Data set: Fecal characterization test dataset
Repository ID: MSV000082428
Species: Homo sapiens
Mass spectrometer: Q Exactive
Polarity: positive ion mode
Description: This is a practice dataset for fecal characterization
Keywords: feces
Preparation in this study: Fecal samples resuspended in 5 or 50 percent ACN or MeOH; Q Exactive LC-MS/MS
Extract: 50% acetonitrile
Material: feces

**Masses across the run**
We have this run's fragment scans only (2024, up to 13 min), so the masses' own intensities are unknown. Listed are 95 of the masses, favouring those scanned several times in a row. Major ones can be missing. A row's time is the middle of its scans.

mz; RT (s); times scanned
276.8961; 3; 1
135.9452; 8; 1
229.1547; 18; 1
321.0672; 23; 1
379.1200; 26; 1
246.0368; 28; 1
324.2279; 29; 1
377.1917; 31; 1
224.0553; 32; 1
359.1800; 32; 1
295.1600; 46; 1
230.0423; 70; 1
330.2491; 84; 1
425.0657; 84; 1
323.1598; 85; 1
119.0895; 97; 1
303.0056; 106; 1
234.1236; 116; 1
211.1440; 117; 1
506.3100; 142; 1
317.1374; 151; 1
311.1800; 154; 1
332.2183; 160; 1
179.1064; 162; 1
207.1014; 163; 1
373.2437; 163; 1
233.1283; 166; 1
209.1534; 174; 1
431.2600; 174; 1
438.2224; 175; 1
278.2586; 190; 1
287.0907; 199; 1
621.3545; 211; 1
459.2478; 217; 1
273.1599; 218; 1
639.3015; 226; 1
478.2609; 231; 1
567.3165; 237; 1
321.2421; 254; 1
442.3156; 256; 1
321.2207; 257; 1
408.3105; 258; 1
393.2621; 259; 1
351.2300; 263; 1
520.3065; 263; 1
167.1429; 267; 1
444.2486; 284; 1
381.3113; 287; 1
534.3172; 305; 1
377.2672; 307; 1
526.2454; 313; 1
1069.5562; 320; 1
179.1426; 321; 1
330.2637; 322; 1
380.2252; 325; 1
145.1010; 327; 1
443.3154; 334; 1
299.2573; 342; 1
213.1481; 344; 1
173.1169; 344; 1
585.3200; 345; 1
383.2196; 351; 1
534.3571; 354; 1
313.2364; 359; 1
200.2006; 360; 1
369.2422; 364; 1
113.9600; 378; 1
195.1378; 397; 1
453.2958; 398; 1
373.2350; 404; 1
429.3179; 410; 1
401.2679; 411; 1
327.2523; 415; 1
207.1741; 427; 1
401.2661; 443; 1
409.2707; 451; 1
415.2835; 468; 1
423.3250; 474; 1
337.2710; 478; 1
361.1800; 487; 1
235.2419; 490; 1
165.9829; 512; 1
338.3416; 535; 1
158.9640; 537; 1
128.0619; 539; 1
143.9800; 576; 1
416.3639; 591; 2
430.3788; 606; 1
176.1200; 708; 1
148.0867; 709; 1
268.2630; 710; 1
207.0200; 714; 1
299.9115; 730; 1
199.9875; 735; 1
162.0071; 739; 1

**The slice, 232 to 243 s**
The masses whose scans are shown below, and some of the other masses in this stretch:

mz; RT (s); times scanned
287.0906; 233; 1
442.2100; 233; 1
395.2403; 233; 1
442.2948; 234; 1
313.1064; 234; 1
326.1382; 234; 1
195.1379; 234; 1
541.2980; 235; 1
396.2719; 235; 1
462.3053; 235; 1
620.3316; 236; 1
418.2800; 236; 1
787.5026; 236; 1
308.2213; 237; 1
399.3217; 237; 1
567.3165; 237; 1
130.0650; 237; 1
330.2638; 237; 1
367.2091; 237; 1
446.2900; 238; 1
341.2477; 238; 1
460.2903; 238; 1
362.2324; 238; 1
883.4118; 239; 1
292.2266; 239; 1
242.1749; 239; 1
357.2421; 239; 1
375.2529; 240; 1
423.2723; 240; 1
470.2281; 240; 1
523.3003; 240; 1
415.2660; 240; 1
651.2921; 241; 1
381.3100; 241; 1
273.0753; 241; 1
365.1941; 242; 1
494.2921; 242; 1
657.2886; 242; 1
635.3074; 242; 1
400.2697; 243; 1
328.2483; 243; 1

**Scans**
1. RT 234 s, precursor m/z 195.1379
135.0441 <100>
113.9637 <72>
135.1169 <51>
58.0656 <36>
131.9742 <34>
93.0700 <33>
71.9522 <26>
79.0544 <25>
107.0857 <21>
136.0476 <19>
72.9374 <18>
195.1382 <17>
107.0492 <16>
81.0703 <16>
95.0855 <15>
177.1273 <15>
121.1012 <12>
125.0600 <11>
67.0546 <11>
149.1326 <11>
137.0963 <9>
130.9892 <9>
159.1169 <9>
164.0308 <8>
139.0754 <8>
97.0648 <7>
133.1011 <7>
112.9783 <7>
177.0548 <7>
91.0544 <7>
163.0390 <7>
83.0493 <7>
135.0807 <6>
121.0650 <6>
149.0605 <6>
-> Ion formula C12H19O2+; adduct and structure open. Possibly formed in the source.

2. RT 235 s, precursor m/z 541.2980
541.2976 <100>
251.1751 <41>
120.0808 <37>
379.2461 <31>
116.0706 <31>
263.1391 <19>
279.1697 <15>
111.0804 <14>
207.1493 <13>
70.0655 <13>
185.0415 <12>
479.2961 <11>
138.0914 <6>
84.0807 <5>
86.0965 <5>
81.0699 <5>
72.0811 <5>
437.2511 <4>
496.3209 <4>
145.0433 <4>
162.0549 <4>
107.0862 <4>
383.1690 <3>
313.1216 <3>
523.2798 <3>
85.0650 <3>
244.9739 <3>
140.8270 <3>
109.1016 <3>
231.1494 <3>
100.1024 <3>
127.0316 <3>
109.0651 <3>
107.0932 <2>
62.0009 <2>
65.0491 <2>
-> Mass differences fit C6H10O5 to 379.2461. Fragments with one fitting formula: 138.0914 C8H12NO+, 120.0808 C8H10N+, 116.0706 C5H10NO2+, 111.0804 C7H11O+, 109.1016 C8H13+, 109.0651 C7H9O+, 86.0965 C5H12N+, 85.0650 C5H9O+, 84.0807 C5H10N+, 81.0699 C6H9+, 72.0811 C4H10N+, 70.0655 C4H8N+. Commonly read as 120.0808 (phenylalanine immonium), 70.0655 (proline immonium), though other structures fit. No formula scored well. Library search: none.

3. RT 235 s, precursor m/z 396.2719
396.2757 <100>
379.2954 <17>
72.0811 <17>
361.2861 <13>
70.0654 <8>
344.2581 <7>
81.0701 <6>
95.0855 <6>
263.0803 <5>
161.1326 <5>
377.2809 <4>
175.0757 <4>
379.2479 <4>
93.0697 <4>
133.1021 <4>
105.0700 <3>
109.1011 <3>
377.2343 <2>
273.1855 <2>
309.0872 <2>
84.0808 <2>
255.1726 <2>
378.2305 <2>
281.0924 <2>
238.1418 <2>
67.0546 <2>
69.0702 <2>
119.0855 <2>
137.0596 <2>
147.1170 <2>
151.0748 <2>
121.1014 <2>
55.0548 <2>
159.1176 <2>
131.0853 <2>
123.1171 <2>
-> Tentative composition C22H38NO5+. (p = 0.72).
Annotated peaks:
m/z 55.0548 C4H7+
m/z 67.0546 C5H7+
m/z 69.0702 C5H9+
m/z 70.0654 C4H8N+
m/z 72.0811 C4H10N+
m/z 81.0701 C6H9+
m/z 84.0808 C5H10N+
m/z 93.0697 C7H9+
m/z 95.0855 C7H11+
m/z 105.0700 C8H9+
m/z 109.1011 C8H13+
m/z 119.0855 C9H11+
m/z 121.1014 C9H13+
m/z 123.1171 C9H15+
m/z 131.0853 C10H11+
m/z 133.1021 C10H13+
m/z 137.0596 C8H9O2+
m/z 147.1170 C11H15+
m/z 151.0748 C9H11O2+
m/z 159.1176 C12H15+
m/z 161.1326 C12H17+
m/z 175.0757 C11H11O2+
m/z 379.2479 C22H35O5+ loss of NH3
m/z 396.2757 C22H38NO5+ precursor

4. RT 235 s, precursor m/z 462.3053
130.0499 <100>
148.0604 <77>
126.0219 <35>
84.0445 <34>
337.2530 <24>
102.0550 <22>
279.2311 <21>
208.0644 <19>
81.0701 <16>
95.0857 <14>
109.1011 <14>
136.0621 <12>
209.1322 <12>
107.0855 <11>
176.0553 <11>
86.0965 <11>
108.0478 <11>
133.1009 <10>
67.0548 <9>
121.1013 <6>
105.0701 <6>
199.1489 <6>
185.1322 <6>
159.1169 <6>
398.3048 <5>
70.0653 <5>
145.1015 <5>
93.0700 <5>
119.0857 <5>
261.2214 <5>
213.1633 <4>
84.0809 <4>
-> Ion C23H44NO8+, likely [M+H]+ of C23H43NO8; structure open. (p = 0.77).
Annotated peaks:
m/z 67.0548 C5H7+
m/z 70.0653 C4H8N+
m/z 81.0701 C6H9+
m/z 84.0445 C4H6NO+
m/z 84.0809 C5H10N+
m/z 86.0965 C5H12N+
m/z 93.0700 C7H9+
m/z 95.0857 C7H11+
m/z 102.0550 C4H8NO2+
m/z 105.0701 C8H9+
m/z 107.0855 C8H11+
m/z 109.1011 C8H13+
m/z 119.0857 C9H11+
m/z 121.1013 C9H13+
m/z 130.0499 C5H8NO3+
m/z 133.1009 C10H13+
m/z 145.1015 C11H13+
m/z 148.0604 C5H10NO4+
m/z 159.1169 C12H15+
m/z 176.0553 C6H10NO5+
m/z 185.1322 C14H17+
m/z 199.1489 C15H19+
m/z 209.1322 C16H17+
m/z 213.1633 C16H21+
m/z 279.2311 C18H31O2+
Candidates for C23H43NO8 [M+H]+, with the chance of each:
O=C(O)CCC(NC(=O)CCCCCCCC(O)C(O)CCCCCCCCO)C(=O)O (in silico), p=0.15
other, p=0.85

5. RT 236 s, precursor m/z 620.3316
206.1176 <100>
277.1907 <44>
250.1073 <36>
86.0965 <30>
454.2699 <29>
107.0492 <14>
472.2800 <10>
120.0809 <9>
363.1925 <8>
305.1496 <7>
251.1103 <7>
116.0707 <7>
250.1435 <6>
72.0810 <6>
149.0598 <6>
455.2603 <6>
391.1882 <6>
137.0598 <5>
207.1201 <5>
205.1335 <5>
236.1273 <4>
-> Fragments with one fitting formula: 120.0809 C8H10N+, 116.0707 C5H10NO2+, 107.0492 C7H7O+, 86.0965 C5H12N+, 72.0810 C4H10N+. Commonly read as 86.0965 (leucine or isoleucine immonium), though other structures fit. Formula candidates: C33H47N3NaO7+ 0.20. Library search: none.

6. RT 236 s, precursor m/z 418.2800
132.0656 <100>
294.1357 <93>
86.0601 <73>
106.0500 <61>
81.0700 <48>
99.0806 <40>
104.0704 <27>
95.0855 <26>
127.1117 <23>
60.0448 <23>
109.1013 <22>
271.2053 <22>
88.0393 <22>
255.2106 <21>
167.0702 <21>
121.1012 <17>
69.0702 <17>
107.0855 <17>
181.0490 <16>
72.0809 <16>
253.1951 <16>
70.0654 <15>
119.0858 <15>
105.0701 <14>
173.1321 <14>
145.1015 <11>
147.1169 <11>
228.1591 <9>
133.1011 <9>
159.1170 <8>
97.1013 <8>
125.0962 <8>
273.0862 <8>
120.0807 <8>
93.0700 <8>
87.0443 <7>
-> Tentative composition C21H40NO7+. Another ion of the same compound would help confirm this. (p = 0.57).
Annotated peaks:
m/z 60.0448 C2H6NO+
m/z 69.0702 C5H9+
m/z 70.0654 C4H8N+
m/z 72.0809 C4H10N+
m/z 81.0700 C6H9+
m/z 86.0601 C4H8NO+
m/z 87.0443 C4H7O2+
m/z 88.0393 C3H6NO2+
m/z 93.0700 C7H9+
m/z 95.0855 C7H11+
m/z 97.1013 C7H13+
m/z 99.0806 C6H11O+
m/z 104.0704 C4H10NO2+
m/z 105.0701 C8H9+
m/z 106.0500 C3H8NO3+
m/z 107.0855 C8H11+
m/z 109.1013 C8H13+
m/z 119.0858 C9H11+
m/z 120.0807 C8H10N+
m/z 121.1012 C9H13+
m/z 125.0962 C8H13O+
m/z 127.1117 C8H15O+
m/z 132.0656 C5H10NO3+
m/z 133.1011 C10H13+
m/z 145.1015 C11H13+
m/z 147.1169 C11H15+
m/z 159.1170 C12H15+
m/z 167.0702 C9H11O3+
m/z 173.1321 C13H17+
m/z 181.0490 C9H9O4+
m/z 228.1591 C12H22NO3+
m/z 253.1951 C19H25+
m/z 255.2106 C19H27+
m/z 271.2053 C19H27O+

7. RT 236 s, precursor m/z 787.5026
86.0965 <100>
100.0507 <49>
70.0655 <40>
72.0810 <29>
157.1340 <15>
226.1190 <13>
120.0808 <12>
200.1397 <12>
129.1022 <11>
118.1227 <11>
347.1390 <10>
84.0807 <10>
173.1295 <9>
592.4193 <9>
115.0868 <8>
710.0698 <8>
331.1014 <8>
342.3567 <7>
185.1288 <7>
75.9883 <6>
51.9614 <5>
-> Fragments with one fitting formula: 157.1340 C8H17N2O+, 129.1022 C6H13N2O+, 120.0808 C8H10N+, 118.1227 C6H16NO+, 115.0868 C5H11N2O+, 100.0507 C3H6N3O+, 86.0965 C5H12N+, 84.0807 C5H10N+, 72.0810 C4H10N+, 70.0655 C4H8N+. Commonly read as 86.0965 (leucine or isoleucine immonium), 70.0655 (proline immonium), though other structures fit. No formula scored well. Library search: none.

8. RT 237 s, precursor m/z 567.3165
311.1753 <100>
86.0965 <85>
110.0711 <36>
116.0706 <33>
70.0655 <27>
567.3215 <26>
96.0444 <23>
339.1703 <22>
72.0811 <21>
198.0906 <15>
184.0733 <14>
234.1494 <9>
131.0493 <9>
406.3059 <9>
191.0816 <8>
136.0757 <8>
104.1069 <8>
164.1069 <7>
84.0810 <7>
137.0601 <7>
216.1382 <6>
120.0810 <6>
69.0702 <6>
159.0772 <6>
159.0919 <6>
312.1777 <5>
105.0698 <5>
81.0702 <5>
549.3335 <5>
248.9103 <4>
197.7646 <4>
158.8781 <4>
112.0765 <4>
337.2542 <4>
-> Fragments with one fitting formula: 164.1069 C10H14NO+, 159.0919 C10H11N2+, 137.0601 C8H9O2+, 136.0757 C8H10NO+, 120.0810 C8H10N+, 116.0706 C5H10NO2+, 110.0711 C5H8N3+, 104.1069 C5H14NO+, 96.0444 C5H6NO+, 86.0965 C5H12N+, 84.0810 C5H10N+, 72.0811 C4H10N+, 70.0655 C4H8N+, 69.0702 C5H9+. Commonly read as 110.0711 (histidine immonium), 70.0655 (proline immonium), though other structures fit. Formula candidates: C31H43N4O6+ 0.14. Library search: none.

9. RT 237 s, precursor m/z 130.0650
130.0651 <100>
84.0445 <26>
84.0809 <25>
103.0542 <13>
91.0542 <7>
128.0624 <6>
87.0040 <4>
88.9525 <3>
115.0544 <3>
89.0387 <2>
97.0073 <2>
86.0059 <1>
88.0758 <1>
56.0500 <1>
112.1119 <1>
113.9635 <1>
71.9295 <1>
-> Tentative composition C9H8N+.

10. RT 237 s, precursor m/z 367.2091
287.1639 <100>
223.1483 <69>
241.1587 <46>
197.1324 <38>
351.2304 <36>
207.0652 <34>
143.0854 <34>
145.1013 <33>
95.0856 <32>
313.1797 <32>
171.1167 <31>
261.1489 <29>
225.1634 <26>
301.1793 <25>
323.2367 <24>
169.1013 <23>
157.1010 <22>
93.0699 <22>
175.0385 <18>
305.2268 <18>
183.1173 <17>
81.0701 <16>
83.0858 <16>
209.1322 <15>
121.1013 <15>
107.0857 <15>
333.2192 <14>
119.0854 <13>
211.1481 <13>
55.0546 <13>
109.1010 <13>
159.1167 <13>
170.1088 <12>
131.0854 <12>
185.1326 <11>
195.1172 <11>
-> Tentative composition C20H31O6+. Another ion of the same compound would help confirm this. (p = 0.66).
Annotated peaks:
m/z 55.0546 C4H7+
m/z 81.0701 C6H9+
m/z 83.0858 C6H11+
m/z 93.0699 C7H9+
m/z 95.0856 C7H11+
m/z 107.0857 C8H11+
m/z 109.1010 C8H13+
m/z 119.0854 C9H11+
m/z 121.1013 C9H13+
m/z 131.0854 C10H11+
m/z 143.0854 C11H11+
m/z 145.1013 C11H13+
m/z 157.1010 C12H13+
m/z 159.1167 C12H15+
m/z 169.1013 C13H13+
m/z 170.1088 C13H14+•
m/z 171.1167 C13H15+
m/z 175.0385 C10H7O3+
m/z 183.1173 C14H15+
m/z 185.1326 C14H17+
m/z 195.1172 C15H15+
m/z 197.1324 C15H17+
m/z 207.0652 C11H11O4+
m/z 223.1483 C17H19+
m/z 225.1634 C17H21+
m/z 241.1587 C17H21O+
m/z 261.1489 C16H21O3+
m/z 287.1639 C18H23O3+
m/z 301.1793 C19H25O3+
m/z 313.1797 C20H25O3+ loss of 3 H2O

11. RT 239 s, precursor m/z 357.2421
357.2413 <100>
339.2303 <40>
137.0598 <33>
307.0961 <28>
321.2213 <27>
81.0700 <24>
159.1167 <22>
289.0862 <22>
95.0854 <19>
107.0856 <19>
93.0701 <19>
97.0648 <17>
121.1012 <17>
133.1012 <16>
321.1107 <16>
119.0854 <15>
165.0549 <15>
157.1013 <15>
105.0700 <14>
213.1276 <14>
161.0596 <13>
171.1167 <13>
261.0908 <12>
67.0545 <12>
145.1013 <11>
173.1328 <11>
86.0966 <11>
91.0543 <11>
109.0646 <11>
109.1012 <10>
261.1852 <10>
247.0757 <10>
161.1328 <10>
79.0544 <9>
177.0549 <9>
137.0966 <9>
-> Mass differences fit 2 H2O to 321.2213. Fragments with one fitting formula: 173.1328 C13H17+, 171.1167 C13H15+, 161.1328 C12H17+, 159.1167 C12H15+, 157.1013 C12H13+, 145.1013 C11H13+, 137.0966 C9H13O+, 133.1012 C10H13+, 121.1012 C9H13+, 119.0854 C9H11+, 109.1012 C8H13+, 109.0646 C7H9O+, 107.0856 C8H11+, 105.0700 C8H9+, 97.0648 C6H9O+, 95.0854 C7H11+, 93.0701 C7H9+, 91.0543 C7H7+, 86.0966 C5H12N+, 81.0700 C6H9+, 79.0544 C6H7+, 67.0545 C5H7+. Commonly read as 91.0543 (benzyl or tropylium), 86.0966 (leucine or isoleucine immonium), though other structures fit. No formula scored well. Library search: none.

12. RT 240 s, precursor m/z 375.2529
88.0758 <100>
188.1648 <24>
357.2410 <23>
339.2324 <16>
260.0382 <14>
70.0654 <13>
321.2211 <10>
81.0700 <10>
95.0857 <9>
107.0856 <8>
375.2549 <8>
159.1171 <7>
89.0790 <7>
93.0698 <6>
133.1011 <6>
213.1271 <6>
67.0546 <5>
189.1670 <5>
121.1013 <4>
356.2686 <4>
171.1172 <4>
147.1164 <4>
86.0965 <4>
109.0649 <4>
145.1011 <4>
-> Mass differences fit 2 H2O to 339.2324, 3 H2O to 321.2211. Fragments with one fitting formula: 159.1171 C12H15+, 133.1011 C10H13+, 107.0856 C8H11+, 95.0857 C7H11+, 93.0698 C7H9+, 88.0758 C4H10NO+, 81.0700 C6H9+, 70.0654 C4H8N+, 67.0546 C5H7+. No formula scored well. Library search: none.

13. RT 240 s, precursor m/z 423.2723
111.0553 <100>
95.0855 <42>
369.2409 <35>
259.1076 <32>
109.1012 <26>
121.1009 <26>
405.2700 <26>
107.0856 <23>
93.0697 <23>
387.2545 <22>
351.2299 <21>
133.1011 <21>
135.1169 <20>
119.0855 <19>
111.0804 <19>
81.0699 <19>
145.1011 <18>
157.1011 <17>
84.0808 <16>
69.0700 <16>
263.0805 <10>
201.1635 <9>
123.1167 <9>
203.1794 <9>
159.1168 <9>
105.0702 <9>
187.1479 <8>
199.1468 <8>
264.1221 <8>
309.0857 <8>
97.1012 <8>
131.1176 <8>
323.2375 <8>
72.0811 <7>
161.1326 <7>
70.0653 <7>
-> Mass differences fit 3 H2O to 369.2409. Fragments with one fitting formula: 161.1326 C12H17+, 159.1168 C12H15+, 157.1011 C12H13+, 145.1011 C11H13+, 135.1169 C10H15+, 133.1011 C10H13+, 131.1176 C6H15N2O+, 123.1167 C9H15+, 121.1009 C9H13+, 119.0855 C9H11+, 111.0804 C7H11O+, 111.0553 C5H7N2O+, 109.1012 C8H13+, 107.0856 C8H11+, 105.0702 C8H9+, 97.1012 C7H13+, 95.0855 C7H11+, 93.0697 C7H9+, 84.0808 C5H10N+, 81.0699 C6H9+, 72.0811 C4H10N+, 70.0653 C4H8N+, 69.0700 C5H9+. Commonly read as 84.0808 (lysine or pipecolate immonium), though other structures fit. No formula scored well. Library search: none.

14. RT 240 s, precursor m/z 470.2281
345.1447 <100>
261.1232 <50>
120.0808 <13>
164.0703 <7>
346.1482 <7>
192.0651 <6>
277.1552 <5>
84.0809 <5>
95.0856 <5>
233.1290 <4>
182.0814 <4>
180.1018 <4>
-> Formula candidates: C25H32N3O6+ 0.56. The first would be C25H31N3O6 as [M+H]+. Assuming C25H32N3O6+: assigned product ions: 345.1447 C18H21N2O5+, 277.1552 C15H21N2O3+, 261.1232 C14H17N2O3+, 233.1290 C13H17N2O2+, 192.0651 C10H10NO3+, 182.0814 C9H12NO3+, 180.1018 C10H14NO2+, 164.0703 C9H10NO2+, 120.0808 C8H10N+, 95.0856 C7H11+, 84.0809 C5H10N+. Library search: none.

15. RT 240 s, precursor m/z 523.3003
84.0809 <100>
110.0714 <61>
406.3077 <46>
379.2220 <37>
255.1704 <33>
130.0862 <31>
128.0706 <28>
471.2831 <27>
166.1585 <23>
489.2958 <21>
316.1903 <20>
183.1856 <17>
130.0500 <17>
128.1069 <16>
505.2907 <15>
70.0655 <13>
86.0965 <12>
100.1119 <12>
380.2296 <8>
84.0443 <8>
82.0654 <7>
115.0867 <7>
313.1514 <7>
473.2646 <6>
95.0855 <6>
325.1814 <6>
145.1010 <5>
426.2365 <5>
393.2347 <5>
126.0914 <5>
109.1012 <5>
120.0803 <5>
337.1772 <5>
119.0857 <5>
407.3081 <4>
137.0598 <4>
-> Mass differences fit H2O to 505.2907. Fragments with one fitting formula: 166.1585 C11H20N+, 145.1010 C11H13+, 130.0862 C6H12NO2+, 130.0500 C5H8NO3+, 128.1069 C7H14NO+, 128.0706 C6H10NO2+, 115.0867 C5H11N2O+, 110.0714 C5H8N3+, 100.1119 C6H14N+, 95.0855 C7H11+, 86.0965 C5H12N+, 84.0809 C5H10N+, 84.0443 C4H6NO+, 82.0654 C5H8N+, 70.0655 C4H8N+. Commonly read as 110.0714 (histidine immonium), 84.0809 (lysine or pipecolate immonium), though other structures fit. No formula scored well. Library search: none.

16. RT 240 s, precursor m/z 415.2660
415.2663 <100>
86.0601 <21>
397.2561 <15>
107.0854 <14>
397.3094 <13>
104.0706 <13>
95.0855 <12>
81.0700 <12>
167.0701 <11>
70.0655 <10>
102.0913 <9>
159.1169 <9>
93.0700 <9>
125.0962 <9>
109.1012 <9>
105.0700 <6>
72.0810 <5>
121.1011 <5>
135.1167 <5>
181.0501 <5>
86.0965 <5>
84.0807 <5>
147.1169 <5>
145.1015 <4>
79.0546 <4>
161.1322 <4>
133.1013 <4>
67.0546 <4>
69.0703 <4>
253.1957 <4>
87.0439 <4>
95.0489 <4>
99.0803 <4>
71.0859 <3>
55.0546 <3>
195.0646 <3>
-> Mass differences fit H2O to 397.2561. Fragments with one fitting formula: 161.1322 C12H17+, 159.1169 C12H15+, 147.1169 C11H15+, 145.1015 C11H13+, 135.1167 C10H15+, 133.1013 C10H13+, 125.0962 C8H13O+, 121.1011 C9H13+, 109.1012 C8H13+, 107.0854 C8H11+, 105.0700 C8H9+, 104.0706 C4H10NO2+, 102.0913 C5H12NO+, 99.0803 C6H11O+, 95.0855 C7H11+, 95.0489 C6H7O+, 93.0700 C7H9+, 87.0439 C4H7O2+, 86.0965 C5H12N+, 86.0601 C4H8NO+, 84.0807 C5H10N+, 81.0700 C6H9+, 79.0546 C6H7+, 72.0810 C4H10N+, 71.0859 C5H11+, 70.0655 C4H8N+, 69.0703 C5H9+, 67.0546 C5H7+, 55.0546 C4H7+. Commonly read as 86.0965 (leucine or isoleucine immonium), 84.0807 (lysine or pipecolate immonium), 70.0655 (proline immonium), though other structures fit. No formula scored well. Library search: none.

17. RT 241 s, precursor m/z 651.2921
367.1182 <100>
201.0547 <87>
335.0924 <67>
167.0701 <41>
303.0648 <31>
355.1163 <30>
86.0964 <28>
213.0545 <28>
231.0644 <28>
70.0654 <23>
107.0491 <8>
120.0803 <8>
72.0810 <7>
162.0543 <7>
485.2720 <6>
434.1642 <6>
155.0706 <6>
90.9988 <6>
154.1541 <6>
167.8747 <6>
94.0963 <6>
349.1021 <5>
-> Tentative composition C35H43N2O10+. (p = 0.76).
Annotated peaks:
m/z 70.0654 C4H8N+
m/z 72.0810 C4H10N+
m/z 86.0964 C5H12N+
m/z 107.0491 C7H7O+
m/z 120.0803 C8H10N+
m/z 155.0706 C8H11O3+
m/z 162.0543 C9H8NO2+
m/z 167.0701 C9H11O3+
m/z 201.0547 C12H9O3+
m/z 213.0545 C13H9O3+
m/z 231.0644 C13H11O4+
m/z 303.0648 C19H11O4+
m/z 335.0924 C20H15O5+
m/z 355.1163 C20H19O6+
m/z 367.1182 C21H19O6+

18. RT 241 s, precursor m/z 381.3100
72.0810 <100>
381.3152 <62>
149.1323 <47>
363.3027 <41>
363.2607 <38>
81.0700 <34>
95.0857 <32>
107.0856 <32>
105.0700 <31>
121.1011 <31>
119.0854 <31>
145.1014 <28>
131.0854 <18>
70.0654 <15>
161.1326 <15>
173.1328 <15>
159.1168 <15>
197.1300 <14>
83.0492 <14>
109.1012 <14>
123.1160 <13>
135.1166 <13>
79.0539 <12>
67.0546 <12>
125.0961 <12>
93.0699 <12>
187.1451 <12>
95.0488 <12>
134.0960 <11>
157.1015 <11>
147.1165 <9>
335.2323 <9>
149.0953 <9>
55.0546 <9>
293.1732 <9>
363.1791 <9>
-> Tentative composition C22H41N2O3+. (p = 0.74).
Annotated peaks:
m/z 55.0546 C4H7+
m/z 67.0546 C5H7+
m/z 70.0654 C4H8N+
m/z 72.0810 C4H10N+
m/z 79.0539 C6H7+
m/z 81.0700 C6H9+
m/z 83.0492 C5H7O+
m/z 93.0699 C7H9+
m/z 95.0488 C6H7O+
m/z 95.0857 C7H11+
m/z 105.0700 C8H9+
m/z 107.0856 C8H11+
m/z 109.1012 C8H13+
m/z 119.0854 C9H11+
m/z 121.1011 C9H13+
m/z 123.1160 C9H15+
m/z 125.0961 C8H13O+
m/z 131.0854 C10H11+
m/z 134.0960 C9H12N+
m/z 135.1166 C10H15+
m/z 145.1014 C11H13+
m/z 147.1165 C11H15+
m/z 149.0953 C10H13O+
m/z 149.1323 C11H17+
m/z 157.1015 C12H13+
m/z 159.1168 C12H15+
m/z 161.1326 C12H17+
m/z 173.1328 C13H17+
m/z 381.3152 C22H41N2O3+ precursor

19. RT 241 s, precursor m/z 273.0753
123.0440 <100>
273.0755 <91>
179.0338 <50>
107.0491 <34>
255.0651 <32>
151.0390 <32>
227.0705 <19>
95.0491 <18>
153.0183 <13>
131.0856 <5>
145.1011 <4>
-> Tentatively BIDD:ER0071, O=C1c2c(O)cc(O)cc2OCC1c1ccc(O)cc1 (C15H12O5, [M+H]+). (p = 0.52). Class: Isoflavonoids.
Annotated peaks:
m/z 95.0491 C6H7O+
m/z 107.0491 C7H7O+
m/z 123.0440 C7H7O2+
m/z 151.0390 C8H7O3+
m/z 153.0183 C7H5O4+
m/z 179.0338 C9H7O4+ loss of C6H6O
m/z 227.0705 C14H11O3+ loss of CH2O2
m/z 255.0651 C15H11O4+ loss of H2O
m/z 273.0755 C15H13O5+ precursor
Candidates for C15H12O5 [M+H]+, with the chance of each:
BIDD:ER0071, O=C1c2c(O)cc(O)cc2OCC1c1ccc(O)cc1, p=0.52
6-Hydroxydihydrodaidzein, O=C1c2cc(O)c(O)cc2OCC1c1ccc(O)cc1, p=0.18
8-Hydroxydihydrodaidzein, O=C1c2ccc(O)c(O)c2OCC1c1ccc(O)cc1, p=0.05
7,8-dihydroxy-3-(4-hydroxyphenyl)-3,4-dihydrochromen-2-one, O=C1Oc2c(ccc(O)c2O)CC1c1ccc(O)cc1, p=0.04
other, p=0.21

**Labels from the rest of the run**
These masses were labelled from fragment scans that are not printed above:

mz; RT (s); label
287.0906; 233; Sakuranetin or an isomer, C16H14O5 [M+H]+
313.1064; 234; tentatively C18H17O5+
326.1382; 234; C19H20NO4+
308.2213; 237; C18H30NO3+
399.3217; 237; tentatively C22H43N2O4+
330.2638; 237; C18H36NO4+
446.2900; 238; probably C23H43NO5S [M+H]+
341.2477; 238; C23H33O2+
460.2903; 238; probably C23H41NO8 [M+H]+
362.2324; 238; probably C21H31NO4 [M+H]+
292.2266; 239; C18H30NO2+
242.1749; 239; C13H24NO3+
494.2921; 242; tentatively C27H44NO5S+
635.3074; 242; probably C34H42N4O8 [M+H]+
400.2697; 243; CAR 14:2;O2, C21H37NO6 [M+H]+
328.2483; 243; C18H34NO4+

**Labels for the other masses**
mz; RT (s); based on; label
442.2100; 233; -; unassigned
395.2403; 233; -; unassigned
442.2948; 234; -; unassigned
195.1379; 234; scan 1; probably C12H19O2+
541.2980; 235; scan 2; unassigned
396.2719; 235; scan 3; tentatively C22H38NO5+
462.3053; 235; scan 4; probably C23H43NO8 [M+H]+
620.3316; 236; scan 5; unassigned
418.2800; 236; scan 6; tentatively C21H40NO7+
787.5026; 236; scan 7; unassigned
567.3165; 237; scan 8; unassigned
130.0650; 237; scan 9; tentatively C9H8N+
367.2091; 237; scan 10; tentatively C20H31O6+
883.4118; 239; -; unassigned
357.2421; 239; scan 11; unassigned
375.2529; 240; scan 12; unassigned
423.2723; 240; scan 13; unassigned
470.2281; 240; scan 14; unassigned
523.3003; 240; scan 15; unassigned
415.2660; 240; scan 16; unassigned
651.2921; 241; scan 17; tentatively C35H43N2O10+
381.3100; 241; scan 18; tentatively C22H41N2O3+
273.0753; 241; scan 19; tentatively BIDD:ER0071, C15H12O5 [M+H]+
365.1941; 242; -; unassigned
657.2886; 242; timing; probably [M+Na]+ of the molecule that gives 635.3074 (C34H42N4O8)

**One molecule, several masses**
- At 242 s, 2 masses probably come from one molecule, C34H42N4O8: 635.3074 [M+H]+ and 657.2886 [M+Na]+.